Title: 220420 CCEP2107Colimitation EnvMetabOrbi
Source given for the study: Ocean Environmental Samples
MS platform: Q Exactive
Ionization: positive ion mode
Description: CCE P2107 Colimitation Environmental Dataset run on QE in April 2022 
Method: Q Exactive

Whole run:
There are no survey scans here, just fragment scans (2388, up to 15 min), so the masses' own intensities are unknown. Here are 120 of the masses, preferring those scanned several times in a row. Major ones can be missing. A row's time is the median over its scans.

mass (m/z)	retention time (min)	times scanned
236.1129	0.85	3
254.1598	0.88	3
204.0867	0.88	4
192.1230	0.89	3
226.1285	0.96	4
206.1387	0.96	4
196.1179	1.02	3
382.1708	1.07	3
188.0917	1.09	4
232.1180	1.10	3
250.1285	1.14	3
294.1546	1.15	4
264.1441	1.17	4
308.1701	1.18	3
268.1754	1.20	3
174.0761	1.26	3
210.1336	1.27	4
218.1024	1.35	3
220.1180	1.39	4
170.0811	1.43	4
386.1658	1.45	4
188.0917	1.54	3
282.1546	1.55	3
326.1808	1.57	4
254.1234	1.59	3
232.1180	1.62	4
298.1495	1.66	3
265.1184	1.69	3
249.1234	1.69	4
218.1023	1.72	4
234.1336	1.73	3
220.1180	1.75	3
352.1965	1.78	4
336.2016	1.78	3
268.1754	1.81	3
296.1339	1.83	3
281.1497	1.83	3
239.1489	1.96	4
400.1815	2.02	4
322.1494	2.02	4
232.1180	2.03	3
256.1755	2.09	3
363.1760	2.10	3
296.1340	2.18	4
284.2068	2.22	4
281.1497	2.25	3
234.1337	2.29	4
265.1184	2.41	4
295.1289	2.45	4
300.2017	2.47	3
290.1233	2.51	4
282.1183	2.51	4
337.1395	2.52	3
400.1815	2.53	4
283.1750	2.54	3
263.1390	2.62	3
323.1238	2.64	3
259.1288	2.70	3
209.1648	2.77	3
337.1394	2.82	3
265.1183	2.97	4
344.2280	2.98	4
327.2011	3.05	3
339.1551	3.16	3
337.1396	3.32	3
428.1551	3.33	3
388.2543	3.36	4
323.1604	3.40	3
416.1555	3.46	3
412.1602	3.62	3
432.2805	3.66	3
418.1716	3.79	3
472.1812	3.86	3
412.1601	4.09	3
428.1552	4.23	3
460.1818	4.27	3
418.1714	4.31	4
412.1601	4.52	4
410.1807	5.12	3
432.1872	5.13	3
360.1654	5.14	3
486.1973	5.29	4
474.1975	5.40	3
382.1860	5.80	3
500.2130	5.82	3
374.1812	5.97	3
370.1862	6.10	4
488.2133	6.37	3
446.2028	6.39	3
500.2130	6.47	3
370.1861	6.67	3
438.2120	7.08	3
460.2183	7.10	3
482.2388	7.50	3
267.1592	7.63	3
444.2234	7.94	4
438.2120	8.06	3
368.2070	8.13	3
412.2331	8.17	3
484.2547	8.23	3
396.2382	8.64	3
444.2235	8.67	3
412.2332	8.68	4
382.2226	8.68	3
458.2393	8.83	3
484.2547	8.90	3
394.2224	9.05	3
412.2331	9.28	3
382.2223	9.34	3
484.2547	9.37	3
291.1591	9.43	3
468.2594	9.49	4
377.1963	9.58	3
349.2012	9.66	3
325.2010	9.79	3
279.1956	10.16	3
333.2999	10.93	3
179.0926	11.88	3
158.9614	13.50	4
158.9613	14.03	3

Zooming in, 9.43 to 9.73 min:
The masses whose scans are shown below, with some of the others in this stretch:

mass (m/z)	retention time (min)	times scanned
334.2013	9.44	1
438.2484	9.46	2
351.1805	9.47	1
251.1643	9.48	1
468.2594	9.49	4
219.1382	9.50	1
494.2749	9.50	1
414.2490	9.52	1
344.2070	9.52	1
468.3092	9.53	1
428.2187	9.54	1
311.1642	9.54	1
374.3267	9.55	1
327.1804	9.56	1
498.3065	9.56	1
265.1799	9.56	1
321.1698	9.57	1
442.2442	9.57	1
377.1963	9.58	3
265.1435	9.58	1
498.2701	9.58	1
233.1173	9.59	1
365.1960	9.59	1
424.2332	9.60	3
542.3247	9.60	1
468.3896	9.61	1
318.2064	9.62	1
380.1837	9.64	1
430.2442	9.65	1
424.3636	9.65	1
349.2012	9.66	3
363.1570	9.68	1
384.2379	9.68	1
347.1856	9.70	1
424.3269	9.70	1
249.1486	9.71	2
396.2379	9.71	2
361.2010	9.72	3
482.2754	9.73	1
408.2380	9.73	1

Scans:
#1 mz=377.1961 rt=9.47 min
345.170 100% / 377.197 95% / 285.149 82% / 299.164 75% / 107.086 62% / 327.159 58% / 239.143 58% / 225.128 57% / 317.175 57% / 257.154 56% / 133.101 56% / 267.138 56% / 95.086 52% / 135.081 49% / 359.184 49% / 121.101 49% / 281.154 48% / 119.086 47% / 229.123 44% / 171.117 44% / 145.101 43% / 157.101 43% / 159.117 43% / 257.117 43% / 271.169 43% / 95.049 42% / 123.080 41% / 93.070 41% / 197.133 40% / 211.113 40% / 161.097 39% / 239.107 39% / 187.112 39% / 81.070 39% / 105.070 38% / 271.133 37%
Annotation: Composition C21H29O6+; not identified further. Class: Prenol lipids.
Assigned peaks:
81.070 C6H9+
93.070 C7H9+
95.049 C6H7O+
95.086 C7H11+
105.070 C8H9+
107.086 C8H11+
119.086 C9H11+
121.101 C9H13+
123.080 C8H11O+
133.101 C10H13+
135.081 C9H11O+
145.101 C11H13+
157.101 C12H13+
159.117 C12H15+
161.097 C11H13O+
171.117 C13H15+
187.112 C13H15O+
197.133 C15H17+
211.113 C15H15O+
225.128 C16H17O+
229.123 C15H17O2+
239.143 C17H19O+
257.117 C16H17O3+
257.154 C17H21O2+
267.138 C18H19O2+
271.133 C17H19O3+
271.169 C18H23O2+
281.154 C19H21O2+
285.149 C18H21O3+ (C3H8O3 lost)
299.164 C19H23O3+ (C2H6O3 lost)
317.175 C19H25O4+ (C2H4O2 lost)
327.159 C20H23O4+
345.170 C20H25O5+ (CH4O lost)
359.184 C21H27O5+ (H2O lost)
377.197 C21H29O6+ precursor

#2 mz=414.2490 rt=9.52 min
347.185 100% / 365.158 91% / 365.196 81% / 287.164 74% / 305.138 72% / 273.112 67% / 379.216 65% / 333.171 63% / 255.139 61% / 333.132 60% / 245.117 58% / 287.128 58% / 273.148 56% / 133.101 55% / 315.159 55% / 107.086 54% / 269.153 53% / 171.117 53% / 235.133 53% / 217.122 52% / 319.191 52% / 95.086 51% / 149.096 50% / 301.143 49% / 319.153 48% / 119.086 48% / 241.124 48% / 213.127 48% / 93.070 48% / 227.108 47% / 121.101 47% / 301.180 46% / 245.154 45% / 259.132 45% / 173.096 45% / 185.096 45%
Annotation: Ion C21H36NO7+, likely [M+NH4]+ of C21H32O7; structure open.
Assigned peaks:
93.070 C7H9+
95.086 C7H11+
107.086 C8H11+
119.086 C9H11+
121.101 C9H13+
133.101 C10H13+
149.096 C10H13O+
171.117 C13H15+
173.096 C12H13O+
185.096 C13H13O+
213.127 C15H17O+
217.122 C14H17O2+
227.108 C15H15O2+
235.133 C14H19O3+
269.153 C18H21O2+
287.164 C18H23O3+
301.143 C18H21O4+
301.180 C19H25O3+
315.159 C19H23O4+
319.153 C18H23O5+
319.191 C19H27O4+
333.171 C19H25O5+
347.185 C20H27O5+
365.196 C20H29O6+

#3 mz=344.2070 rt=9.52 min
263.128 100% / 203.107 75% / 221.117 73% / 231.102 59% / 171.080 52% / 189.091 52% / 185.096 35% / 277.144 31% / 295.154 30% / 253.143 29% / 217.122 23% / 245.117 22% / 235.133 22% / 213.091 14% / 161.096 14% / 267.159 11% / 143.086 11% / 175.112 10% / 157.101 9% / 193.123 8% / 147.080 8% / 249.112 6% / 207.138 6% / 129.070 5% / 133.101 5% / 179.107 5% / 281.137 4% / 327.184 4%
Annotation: Ion C17H30NO6+, likely [M+NH4]+ of C17H26O6; structure open.
Assigned peaks:
129.070 C10H9+
133.101 C10H13+
143.086 C11H11+
147.080 C10H11O+
157.101 C12H13+
161.096 C11H13O+
171.080 C12H11O+
175.112 C12H15O+
179.107 C11H15O2+
185.096 C13H13O+
189.091 C12H13O2+
193.123 C12H17O2+
207.138 C13H19O2+
213.091 C14H13O2+
217.122 C14H17O2+
231.102 C14H15O3+
235.133 C14H19O3+
245.117 C15H17O3+
249.112 C14H17O4+
253.143 C14H21O4+ (C3H9NO2 lost)
263.128 C15H19O4+
267.159 C15H23O4+ (C2H7NO2 lost)
277.144 C16H21O4+
295.154 C16H23O5+

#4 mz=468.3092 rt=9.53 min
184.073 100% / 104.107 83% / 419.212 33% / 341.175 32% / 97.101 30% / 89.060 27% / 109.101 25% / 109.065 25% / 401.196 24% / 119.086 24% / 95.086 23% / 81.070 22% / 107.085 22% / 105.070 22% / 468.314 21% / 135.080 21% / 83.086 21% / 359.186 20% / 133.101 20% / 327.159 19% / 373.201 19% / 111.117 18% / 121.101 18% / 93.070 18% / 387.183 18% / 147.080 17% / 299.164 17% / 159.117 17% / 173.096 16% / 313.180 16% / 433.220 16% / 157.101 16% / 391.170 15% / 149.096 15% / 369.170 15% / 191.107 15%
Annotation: lysophosphatidylcholine; LPC 14:0; C22H46NO7P; [M+H]+. The spectrum gives chain length, not branching or attachment site.
Assigned peaks:
81.070 C6H9+
83.086 C6H11+
89.060 C4H9O2+
93.070 C7H9+
95.086 C7H11+
97.101 C7H13+
104.107 C5H14NO+
105.070 C8H9+
107.085 C8H11+
109.065 C7H9O+
109.101 C8H13+
111.117 C8H15+
119.086 C9H11+
121.101 C9H13+
133.101 C10H13+
135.080 C9H11O+
147.080 C10H11O+
149.096 C10H13O+
157.101 C12H13+
159.117 C12H15+
173.096 C12H13O+
184.073 C5H15NO4P+
191.107 C12H15O2+
468.314 C22H47NO7P+ precursor

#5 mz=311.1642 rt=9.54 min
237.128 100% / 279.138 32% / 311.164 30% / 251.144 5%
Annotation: Composition C20H23O3+; not identified further.
Assigned peaks:
237.128 C17H17O+ (C3H6O2 lost)
251.144 C18H19O+ (C2H4O2 lost)
279.138 C19H19O2+ (CH4O lost)
311.164 C20H23O3+ precursor

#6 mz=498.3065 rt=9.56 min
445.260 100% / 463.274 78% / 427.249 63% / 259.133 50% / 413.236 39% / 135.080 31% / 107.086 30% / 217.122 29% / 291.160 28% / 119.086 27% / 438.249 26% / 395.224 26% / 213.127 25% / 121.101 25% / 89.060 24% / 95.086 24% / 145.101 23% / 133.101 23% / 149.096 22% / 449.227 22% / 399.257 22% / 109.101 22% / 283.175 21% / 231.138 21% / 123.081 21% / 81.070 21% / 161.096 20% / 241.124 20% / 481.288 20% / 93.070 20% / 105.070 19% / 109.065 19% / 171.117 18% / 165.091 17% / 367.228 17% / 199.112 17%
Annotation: Composition C26H44NO8+; not identified further.
Assigned peaks:
81.070 C6H9+
89.060 C4H9O2+
93.070 C7H9+
95.086 C7H11+
105.070 C8H9+
107.086 C8H11+
109.065 C7H9O+
109.101 C8H13+
119.086 C9H11+
121.101 C9H13+
123.081 C8H11O+
133.101 C10H13+
135.080 C9H11O+
145.101 C11H13+
149.096 C10H13O+
161.096 C11H13O+
165.091 C10H13O2+
171.117 C13H15+
199.112 C14H15O+
213.127 C15H17O+
217.122 C14H17O2+
231.138 C15H19O2+
259.133 C16H19O3+
283.175 C12H27O7+
291.160 C17H23O4+
367.228 C24H31O3+
427.249 C26H35O5+
438.249 C23H36NO7+ (C3H8O lost)
445.260 C26H37O6+ (2 H2O + NH3 lost)

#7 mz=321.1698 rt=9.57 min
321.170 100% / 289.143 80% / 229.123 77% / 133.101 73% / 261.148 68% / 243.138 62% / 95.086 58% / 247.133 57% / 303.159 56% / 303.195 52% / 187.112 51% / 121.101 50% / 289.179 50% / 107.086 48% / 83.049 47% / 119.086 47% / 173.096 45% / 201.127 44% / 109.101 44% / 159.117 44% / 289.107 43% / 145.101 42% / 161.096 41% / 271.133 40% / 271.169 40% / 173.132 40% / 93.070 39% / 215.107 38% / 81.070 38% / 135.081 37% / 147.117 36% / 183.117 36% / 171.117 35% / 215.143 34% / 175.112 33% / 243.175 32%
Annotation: Composition C18H25O5+; not identified further.
Assigned peaks:
81.070 C6H9+
83.049 C5H7O+
93.070 C7H9+
95.086 C7H11+
107.086 C8H11+
109.101 C8H13+
119.086 C9H11+
121.101 C9H13+
133.101 C10H13+
135.081 C9H11O+
145.101 C11H13+
147.117 C11H15+
159.117 C12H15+
161.096 C11H13O+
171.117 C13H15+
173.096 C12H13O+
173.132 C13H17+
175.112 C12H15O+
183.117 C14H15+
187.112 C13H15O+
201.127 C14H17O+
215.107 C14H15O2+
215.143 C15H19O+
229.123 C15H17O2+ (C3H8O3 lost)
243.138 C16H19O2+ (C2H6O3 lost)
243.175 C17H23O+ (CH2O4 lost)
247.133 C15H19O3+ (C3H6O2 lost)
261.148 C16H21O3+ (C2H4O2 lost)
271.133 C17H19O3+
289.143 C17H21O4+ (CH4O lost)
303.159 C18H23O4+ (H2O lost)
321.170 C18H25O5+ precursor

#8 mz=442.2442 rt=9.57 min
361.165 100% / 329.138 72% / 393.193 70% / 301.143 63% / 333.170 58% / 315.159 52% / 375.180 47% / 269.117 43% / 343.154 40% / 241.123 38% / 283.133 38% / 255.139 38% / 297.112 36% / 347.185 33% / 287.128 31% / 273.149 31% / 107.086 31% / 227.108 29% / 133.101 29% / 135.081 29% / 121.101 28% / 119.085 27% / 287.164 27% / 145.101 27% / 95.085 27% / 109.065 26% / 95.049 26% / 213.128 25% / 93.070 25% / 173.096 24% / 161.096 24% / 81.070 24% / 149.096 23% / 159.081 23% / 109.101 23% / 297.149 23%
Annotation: Ion C22H36NO8+, likely [M+NH4]+ of C22H32O8; structure open.
Assigned peaks:
81.070 C6H9+
93.070 C7H9+
95.049 C6H7O+
95.085 C7H11+
107.086 C8H11+
109.065 C7H9O+
109.101 C8H13+
119.085 C9H11+
121.101 C9H13+
133.101 C10H13+
135.081 C9H11O+
145.101 C11H13+
149.096 C10H13O+
159.081 C11H11O+
161.096 C11H13O+
173.096 C12H13O+
213.128 C15H17O+
227.108 C15H15O2+
241.123 C16H17O2+
297.149 C19H21O3+
315.159 C19H23O4+
329.138 C19H21O5+
333.170 C19H25O5+
343.154 C20H23O5+
347.185 C20H27O5+
361.165 C20H25O6+
375.180 C21H27O6+

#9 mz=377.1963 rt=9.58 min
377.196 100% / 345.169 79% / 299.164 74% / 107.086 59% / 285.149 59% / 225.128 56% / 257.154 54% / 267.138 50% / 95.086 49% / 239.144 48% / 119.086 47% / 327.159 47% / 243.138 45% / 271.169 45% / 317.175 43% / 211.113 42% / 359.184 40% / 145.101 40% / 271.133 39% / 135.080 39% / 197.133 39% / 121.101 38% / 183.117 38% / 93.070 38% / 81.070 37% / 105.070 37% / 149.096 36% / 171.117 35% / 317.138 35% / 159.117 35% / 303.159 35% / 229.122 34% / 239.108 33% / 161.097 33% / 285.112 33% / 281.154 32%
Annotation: Composition C21H29O6+; not identified further. Class: Prenol lipids.
Assigned peaks:
81.070 C6H9+
93.070 C7H9+
95.086 C7H11+
105.070 C8H9+
107.086 C8H11+
119.086 C9H11+
121.101 C9H13+
135.080 C9H11O+
145.101 C11H13+
149.096 C10H13O+
159.117 C12H15+
161.097 C11H13O+
171.117 C13H15+
183.117 C14H15+
197.133 C15H17+
211.113 C15H15O+
225.128 C16H17O+
229.122 C15H17O2+
239.144 C17H19O+
243.138 C16H19O2+
257.154 C17H21O2+
267.138 C18H19O2+
271.133 C17H19O3+
271.169 C18H23O2+
281.154 C19H21O2+
285.149 C18H21O3+ (C3H8O3 lost)
299.164 C19H23O3+ (C2H6O3 lost)
303.159 C18H23O4+ (C3H6O2 lost)
317.138 C18H21O5+ (C3H8O lost)
317.175 C19H25O4+ (C2H4O2 lost)
327.159 C20H23O4+
345.169 C20H25O5+ (CH4O lost)
359.184 C21H27O5+ (H2O lost)
377.196 C21H29O6+ precursor

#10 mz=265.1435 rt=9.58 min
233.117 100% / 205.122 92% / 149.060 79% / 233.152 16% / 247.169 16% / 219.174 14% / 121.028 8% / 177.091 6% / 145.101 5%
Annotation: Ion C15H21O4+, likely [M+H]+ of C15H20O4; structure open. Class: Organooxygen compounds.
Assigned peaks:
121.028 C7H5O2+
145.101 C11H13+
149.060 C9H9O2+
177.091 C11H13O2+ (C4H8O2 lost)
205.122 C13H17O2+ (C2H4O2 lost)
233.117 C14H17O3+ (CH4O lost)
Possible structures for C15H20O4 [M+H]+ (probability):
methyl 6-(4-ethoxyphenyl)-6-oxohexanoate, CCOc1ccc(C(=O)CCCCC(=O)OC)cc1: 0.44
something else: 0.56

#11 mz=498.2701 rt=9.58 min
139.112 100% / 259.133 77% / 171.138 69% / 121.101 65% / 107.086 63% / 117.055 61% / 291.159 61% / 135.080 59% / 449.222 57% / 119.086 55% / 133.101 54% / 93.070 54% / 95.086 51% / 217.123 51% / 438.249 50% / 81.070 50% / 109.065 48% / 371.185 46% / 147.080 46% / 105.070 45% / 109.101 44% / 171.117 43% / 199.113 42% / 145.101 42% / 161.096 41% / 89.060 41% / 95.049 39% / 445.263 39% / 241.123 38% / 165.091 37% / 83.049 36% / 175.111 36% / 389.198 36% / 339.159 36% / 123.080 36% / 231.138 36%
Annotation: Composition C25H40NO9+; not identified further.
Assigned peaks:
81.070 C6H9+
83.049 C5H7O+
89.060 C4H9O2+
93.070 C7H9+
95.049 C6H7O+
95.086 C7H11+
105.070 C8H9+
107.086 C8H11+
109.065 C7H9O+
109.101 C8H13+
117.055 C5H9O3+
119.086 C9H11+
121.101 C9H13+
123.080 C8H11O+
133.101 C10H13+
135.080 C9H11O+
139.112 C9H15O+
145.101 C11H13+
147.080 C10H11O+
161.096 C11H13O+
165.091 C10H13O2+
171.117 C13H15+
171.138 C10H19O2+
175.111 C12H15O+
199.113 C14H15O+
217.123 C14H17O2+
231.138 C15H19O2+
241.123 C16H17O2+
259.133 C16H19O3+
291.159 C17H23O4+
371.185 C22H27O5+
438.249 C23H36NO7+ (C2H4O2 lost)

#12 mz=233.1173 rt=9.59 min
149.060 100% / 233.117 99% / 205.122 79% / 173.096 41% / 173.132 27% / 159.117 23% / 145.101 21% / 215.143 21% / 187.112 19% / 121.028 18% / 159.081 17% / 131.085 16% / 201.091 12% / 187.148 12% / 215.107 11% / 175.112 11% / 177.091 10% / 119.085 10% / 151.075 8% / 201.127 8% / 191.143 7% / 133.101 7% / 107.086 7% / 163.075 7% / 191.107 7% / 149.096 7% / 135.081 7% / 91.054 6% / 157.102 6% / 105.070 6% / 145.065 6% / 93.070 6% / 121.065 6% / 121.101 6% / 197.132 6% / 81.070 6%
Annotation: Composition C14H17O3+; not identified further. Class: Organooxygen compounds.
Assigned peaks:
81.070 C6H9+
91.054 C7H7+
93.070 C7H9+
105.070 C8H9+
107.086 C8H11+
119.085 C9H11+
121.028 C7H5O2+
121.065 C8H9O+
121.101 C9H13+
131.085 C10H11+
133.101 C10H13+
135.081 C9H11O+ (C5H6O2 lost)
145.065 C10H9O+ (C4H8O2 lost)
145.101 C11H13+ (C3H4O3 lost)
149.060 C9H9O2+ (C5H8O lost)
149.096 C10H13O+ (C4H4O2 lost)
151.075 C9H11O2+ (C5H6O lost)
157.102 C12H13+ (C2H4O3 lost)
159.081 C11H11O+ (C3H6O2 lost)
159.117 C12H15+ (C2H2O3 lost)
163.075 C10H11O2+ (C4H6O lost)
173.096 C12H13O+ (C2H4O2 lost)
175.112 C12H15O+ (C2H2O2 lost)
177.091 C11H13O2+ (C3H4O lost)
187.112 C13H15O+ (CH2O2 lost)
191.107 C12H15O2+ (C2H2O lost)
201.091 C13H13O2+ (CH4O lost)
205.122 C13H17O2+ (CO lost)
215.107 C14H15O2+ (H2O lost)
233.117 C14H17O3+ precursor

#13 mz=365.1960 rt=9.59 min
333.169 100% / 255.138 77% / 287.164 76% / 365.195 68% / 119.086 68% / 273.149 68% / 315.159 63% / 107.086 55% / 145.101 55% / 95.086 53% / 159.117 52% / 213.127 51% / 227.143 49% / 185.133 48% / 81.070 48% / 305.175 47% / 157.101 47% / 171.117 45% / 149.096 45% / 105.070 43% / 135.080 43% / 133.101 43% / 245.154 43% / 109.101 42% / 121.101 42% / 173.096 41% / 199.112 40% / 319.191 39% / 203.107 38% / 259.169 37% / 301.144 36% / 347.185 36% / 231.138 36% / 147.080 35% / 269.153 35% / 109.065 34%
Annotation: Ion C20H29O6+, likely [M+H]+ of C20H28O6; structure open.
Assigned peaks:
81.070 C6H9+
95.086 C7H11+
105.070 C8H9+
107.086 C8H11+
109.065 C7H9O+
109.101 C8H13+
119.086 C9H11+
121.101 C9H13+
133.101 C10H13+
135.080 C9H11O+
145.101 C11H13+
147.080 C10H11O+
149.096 C10H13O+
157.101 C12H13+
159.117 C12H15+
171.117 C13H15+
173.096 C12H13O+
185.133 C14H17+
199.112 C14H15O+
203.107 C13H15O2+
213.127 C15H17O+
227.143 C16H19O+
231.138 C15H19O2+
245.154 C16H21O2+
255.138 C17H19O2+
259.169 C17H23O2+
269.153 C18H21O2+
273.149 C17H21O3+ (C3H8O3 lost)
287.164 C18H23O3+ (C2H6O3 lost)
301.144 C18H21O4+
305.175 C18H25O4+ (C2H4O2 lost)
315.159 C19H23O4+
319.191 C19H27O4+ (CH2O2 lost)
333.169 C19H25O5+ (CH4O lost)
347.185 C20H27O5+ (H2O lost)
365.195 C20H29O6+ precursor

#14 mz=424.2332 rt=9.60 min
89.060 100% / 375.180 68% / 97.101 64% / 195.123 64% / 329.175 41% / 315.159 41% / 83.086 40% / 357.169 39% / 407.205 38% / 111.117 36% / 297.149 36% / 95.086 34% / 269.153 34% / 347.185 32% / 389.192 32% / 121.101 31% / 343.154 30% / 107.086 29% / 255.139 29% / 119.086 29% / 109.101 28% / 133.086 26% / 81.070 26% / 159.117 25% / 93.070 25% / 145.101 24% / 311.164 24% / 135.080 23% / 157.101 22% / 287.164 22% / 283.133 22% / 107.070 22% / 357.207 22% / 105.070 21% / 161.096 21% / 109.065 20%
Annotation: Ion C22H34NO7+, likely [M+NH4]+ of C22H30O7; structure open.
Assigned peaks:
81.070 C6H9+
83.086 C6H11+
89.060 C4H9O2+
93.070 C7H9+
95.086 C7H11+
97.101 C7H13+
105.070 C8H9+
107.070 C4H11O3+
107.086 C8H11+
109.065 C7H9O+
109.101 C8H13+
111.117 C8H15+
119.086 C9H11+
121.101 C9H13+
133.086 C6H13O3+
135.080 C9H11O+
145.101 C11H13+
157.101 C12H13+
159.117 C12H15+
161.096 C11H13O+
195.123 C8H19O5+
287.164 C18H23O3+
297.149 C19H21O3+
311.164 C20H23O3+
315.159 C19H23O4+
329.175 C20H25O4+
343.154 C20H23O5+
347.185 C20H27O5+ (C2H7NO2 lost)
357.169 C21H25O5+
375.180 C21H27O6+

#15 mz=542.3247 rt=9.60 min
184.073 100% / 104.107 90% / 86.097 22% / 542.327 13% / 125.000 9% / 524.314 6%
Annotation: Lipid: LPC 20:5 (C28H48NO7P, [M+H]+).
Assigned peaks:
86.097 C5H12N+
104.107 C5H14NO+
125.000 C2H6O4P+
184.073 C5H15NO4P+
524.314 C28H47NO6P+ (H2O lost)
542.327 C28H49NO7P+ precursor

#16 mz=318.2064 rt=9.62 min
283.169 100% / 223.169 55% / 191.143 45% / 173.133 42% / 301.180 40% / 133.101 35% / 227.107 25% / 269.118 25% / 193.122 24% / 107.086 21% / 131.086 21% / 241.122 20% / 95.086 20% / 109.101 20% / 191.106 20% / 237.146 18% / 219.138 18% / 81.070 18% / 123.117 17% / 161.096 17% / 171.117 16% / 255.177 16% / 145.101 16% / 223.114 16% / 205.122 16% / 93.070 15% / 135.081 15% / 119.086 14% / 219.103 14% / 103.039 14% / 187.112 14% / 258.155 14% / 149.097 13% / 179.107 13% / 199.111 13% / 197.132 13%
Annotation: Composition C19H28NO3+; not identified further.
Assigned peaks:
81.070 C6H9+
93.070 C7H9+
95.086 C7H11+
103.039 C4H7O3+
107.086 C8H11+
109.101 C8H13+
119.086 C9H11+
123.117 C9H15+
131.086 C10H11+
133.101 C10H13+
135.081 C9H11O+
145.101 C11H13+
149.097 C10H13O+
161.096 C11H13O+
171.117 C13H15+
173.133 C13H17+
179.107 C11H15O2+
187.112 C13H15O+
191.106 C12H15O2+
191.143 C13H19O+
193.122 C12H17O2+
197.132 C15H17+
205.122 C13H17O2+
219.138 C14H19O2+ (C5H9NO lost)
223.169 C14H23O2+ (C5H5NO lost)
241.122 C16H17O2+
283.169 C19H23O2+ (H2O + NH3 lost)
301.180 C19H25O3+ (NH3 lost)

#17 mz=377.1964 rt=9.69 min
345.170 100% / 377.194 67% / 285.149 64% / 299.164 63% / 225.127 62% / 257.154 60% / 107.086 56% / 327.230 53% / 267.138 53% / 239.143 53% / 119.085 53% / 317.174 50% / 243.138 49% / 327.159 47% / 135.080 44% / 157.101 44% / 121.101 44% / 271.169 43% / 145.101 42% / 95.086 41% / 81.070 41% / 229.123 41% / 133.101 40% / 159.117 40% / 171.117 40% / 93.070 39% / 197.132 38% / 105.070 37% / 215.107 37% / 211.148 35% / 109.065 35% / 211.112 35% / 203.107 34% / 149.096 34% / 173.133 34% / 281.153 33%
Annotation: Composition C21H29O6+; not identified further. Class: Prenol lipids.
Assigned peaks:
81.070 C6H9+
93.070 C7H9+
95.086 C7H11+
105.070 C8H9+
107.086 C8H11+
109.065 C7H9O+
119.085 C9H11+
121.101 C9H13+
133.101 C10H13+
135.080 C9H11O+
145.101 C11H13+
149.096 C10H13O+
157.101 C12H13+
159.117 C12H15+
171.117 C13H15+
173.133 C13H17+
197.132 C15H17+
203.107 C13H15O2+
211.112 C15H15O+
211.148 C16H19+
215.107 C14H15O2+
225.127 C16H17O+
229.123 C15H17O2+
239.143 C17H19O+
243.138 C16H19O2+
257.154 C17H21O2+
267.138 C18H19O2+
271.169 C18H23O2+
281.153 C19H21O2+
285.149 C18H21O3+ (C3H8O3 lost)
299.164 C19H23O3+ (C2H6O3 lost)
317.174 C19H25O4+ (C2H4O2 lost)
327.159 C20H23O4+
345.170 C20H25O5+ (CH4O lost)
377.194 C21H29O6+ precursor

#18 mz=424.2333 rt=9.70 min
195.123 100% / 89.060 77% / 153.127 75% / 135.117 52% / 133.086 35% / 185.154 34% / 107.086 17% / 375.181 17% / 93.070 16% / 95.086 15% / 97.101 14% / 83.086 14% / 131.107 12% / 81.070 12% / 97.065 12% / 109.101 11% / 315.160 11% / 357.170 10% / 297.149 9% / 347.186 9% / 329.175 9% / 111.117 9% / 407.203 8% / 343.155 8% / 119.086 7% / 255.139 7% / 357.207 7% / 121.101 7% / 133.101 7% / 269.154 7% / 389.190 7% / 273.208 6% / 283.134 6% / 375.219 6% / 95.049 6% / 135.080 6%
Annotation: Ion C22H34NO7+, likely [M+NH4]+ of C22H30O7; structure open.
Assigned peaks:
81.070 C6H9+
83.086 C6H11+
89.060 C4H9O2+
93.070 C7H9+
95.049 C6H7O+
95.086 C7H11+
97.065 C6H9O+
97.101 C7H13+
107.086 C8H11+
109.101 C8H13+
111.117 C8H15+
119.086 C9H11+
121.101 C9H13+
131.107 C7H15O2+
133.086 C6H13O3+
133.101 C10H13+
135.080 C9H11O+
135.117 C10H15+
153.127 C10H17O+
185.154 C11H21O2+
195.123 C8H19O5+
297.149 C19H21O3+
315.160 C19H23O4+
329.175 C20H25O4+
343.155 C20H23O5+
347.186 C20H27O5+ (C2H7NO2 lost)
357.170 C21H25O5+
375.181 C21H27O6+

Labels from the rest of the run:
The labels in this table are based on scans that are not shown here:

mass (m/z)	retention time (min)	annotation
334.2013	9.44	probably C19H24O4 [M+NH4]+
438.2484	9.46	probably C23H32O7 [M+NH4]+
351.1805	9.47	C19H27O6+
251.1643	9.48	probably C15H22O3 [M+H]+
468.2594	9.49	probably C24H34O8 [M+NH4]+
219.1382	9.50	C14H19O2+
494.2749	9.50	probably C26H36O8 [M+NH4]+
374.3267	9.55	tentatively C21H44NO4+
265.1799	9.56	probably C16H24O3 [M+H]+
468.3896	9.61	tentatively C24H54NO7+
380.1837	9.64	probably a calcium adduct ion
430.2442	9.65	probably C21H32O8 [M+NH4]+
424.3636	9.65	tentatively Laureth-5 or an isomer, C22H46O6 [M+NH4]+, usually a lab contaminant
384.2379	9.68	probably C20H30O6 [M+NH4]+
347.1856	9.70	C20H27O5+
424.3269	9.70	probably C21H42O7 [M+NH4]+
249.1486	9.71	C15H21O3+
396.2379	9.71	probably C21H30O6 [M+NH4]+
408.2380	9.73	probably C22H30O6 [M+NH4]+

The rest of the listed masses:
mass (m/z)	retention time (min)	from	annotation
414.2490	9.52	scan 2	probably C21H32O7 [M+NH4]+
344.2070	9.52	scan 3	probably C17H26O6 [M+NH4]+
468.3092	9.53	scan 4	LPC 14:0, C22H46NO7P [M+H]+
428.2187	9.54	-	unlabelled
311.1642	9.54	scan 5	C20H23O3+
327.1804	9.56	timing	probably [M+H]+ of the molecule that gives 344.2070 (C17H26O6)
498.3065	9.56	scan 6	C26H44NO8+
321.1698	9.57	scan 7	C18H25O5+
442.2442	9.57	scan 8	probably C22H32O8 [M+NH4]+
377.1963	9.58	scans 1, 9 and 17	C21H29O6+
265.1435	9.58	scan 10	probably C15H20O4 [M+H]+
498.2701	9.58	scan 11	C25H40NO9+
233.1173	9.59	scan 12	C14H17O3+
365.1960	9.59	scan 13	probably C20H28O6 [M+H]+
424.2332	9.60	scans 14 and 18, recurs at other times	probably C22H30O7 [M+NH4]+ (perhaps background, or a peak's tail)
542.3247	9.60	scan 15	LPC 20:5, C28H48NO7P [M+H]+
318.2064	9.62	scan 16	C19H28NO3+
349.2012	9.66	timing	probably [M+H-H2O]+ of the molecule that gives 384.2379 (C20H30O6)
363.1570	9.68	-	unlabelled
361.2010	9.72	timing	probably [M+H-H2O]+ of the molecule that gives 396.2379 (C21H30O6)
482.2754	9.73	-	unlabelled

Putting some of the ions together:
- At 9.52 min, 2 masses probably come from one molecule, C17H26O6: 344.2070 [M+NH4]+ and 327.1804 [M+H]+.
- At 9.68 min, 2 masses probably come from one molecule, C20H30O6: 384.2379 [M+NH4]+ and 349.2012 [M+H-H2O]+.
- At 9.71 min, 2 masses probably come from one molecule, C21H30O6: 396.2379 [M+NH4]+ and 361.2010 [M+H-H2O]+.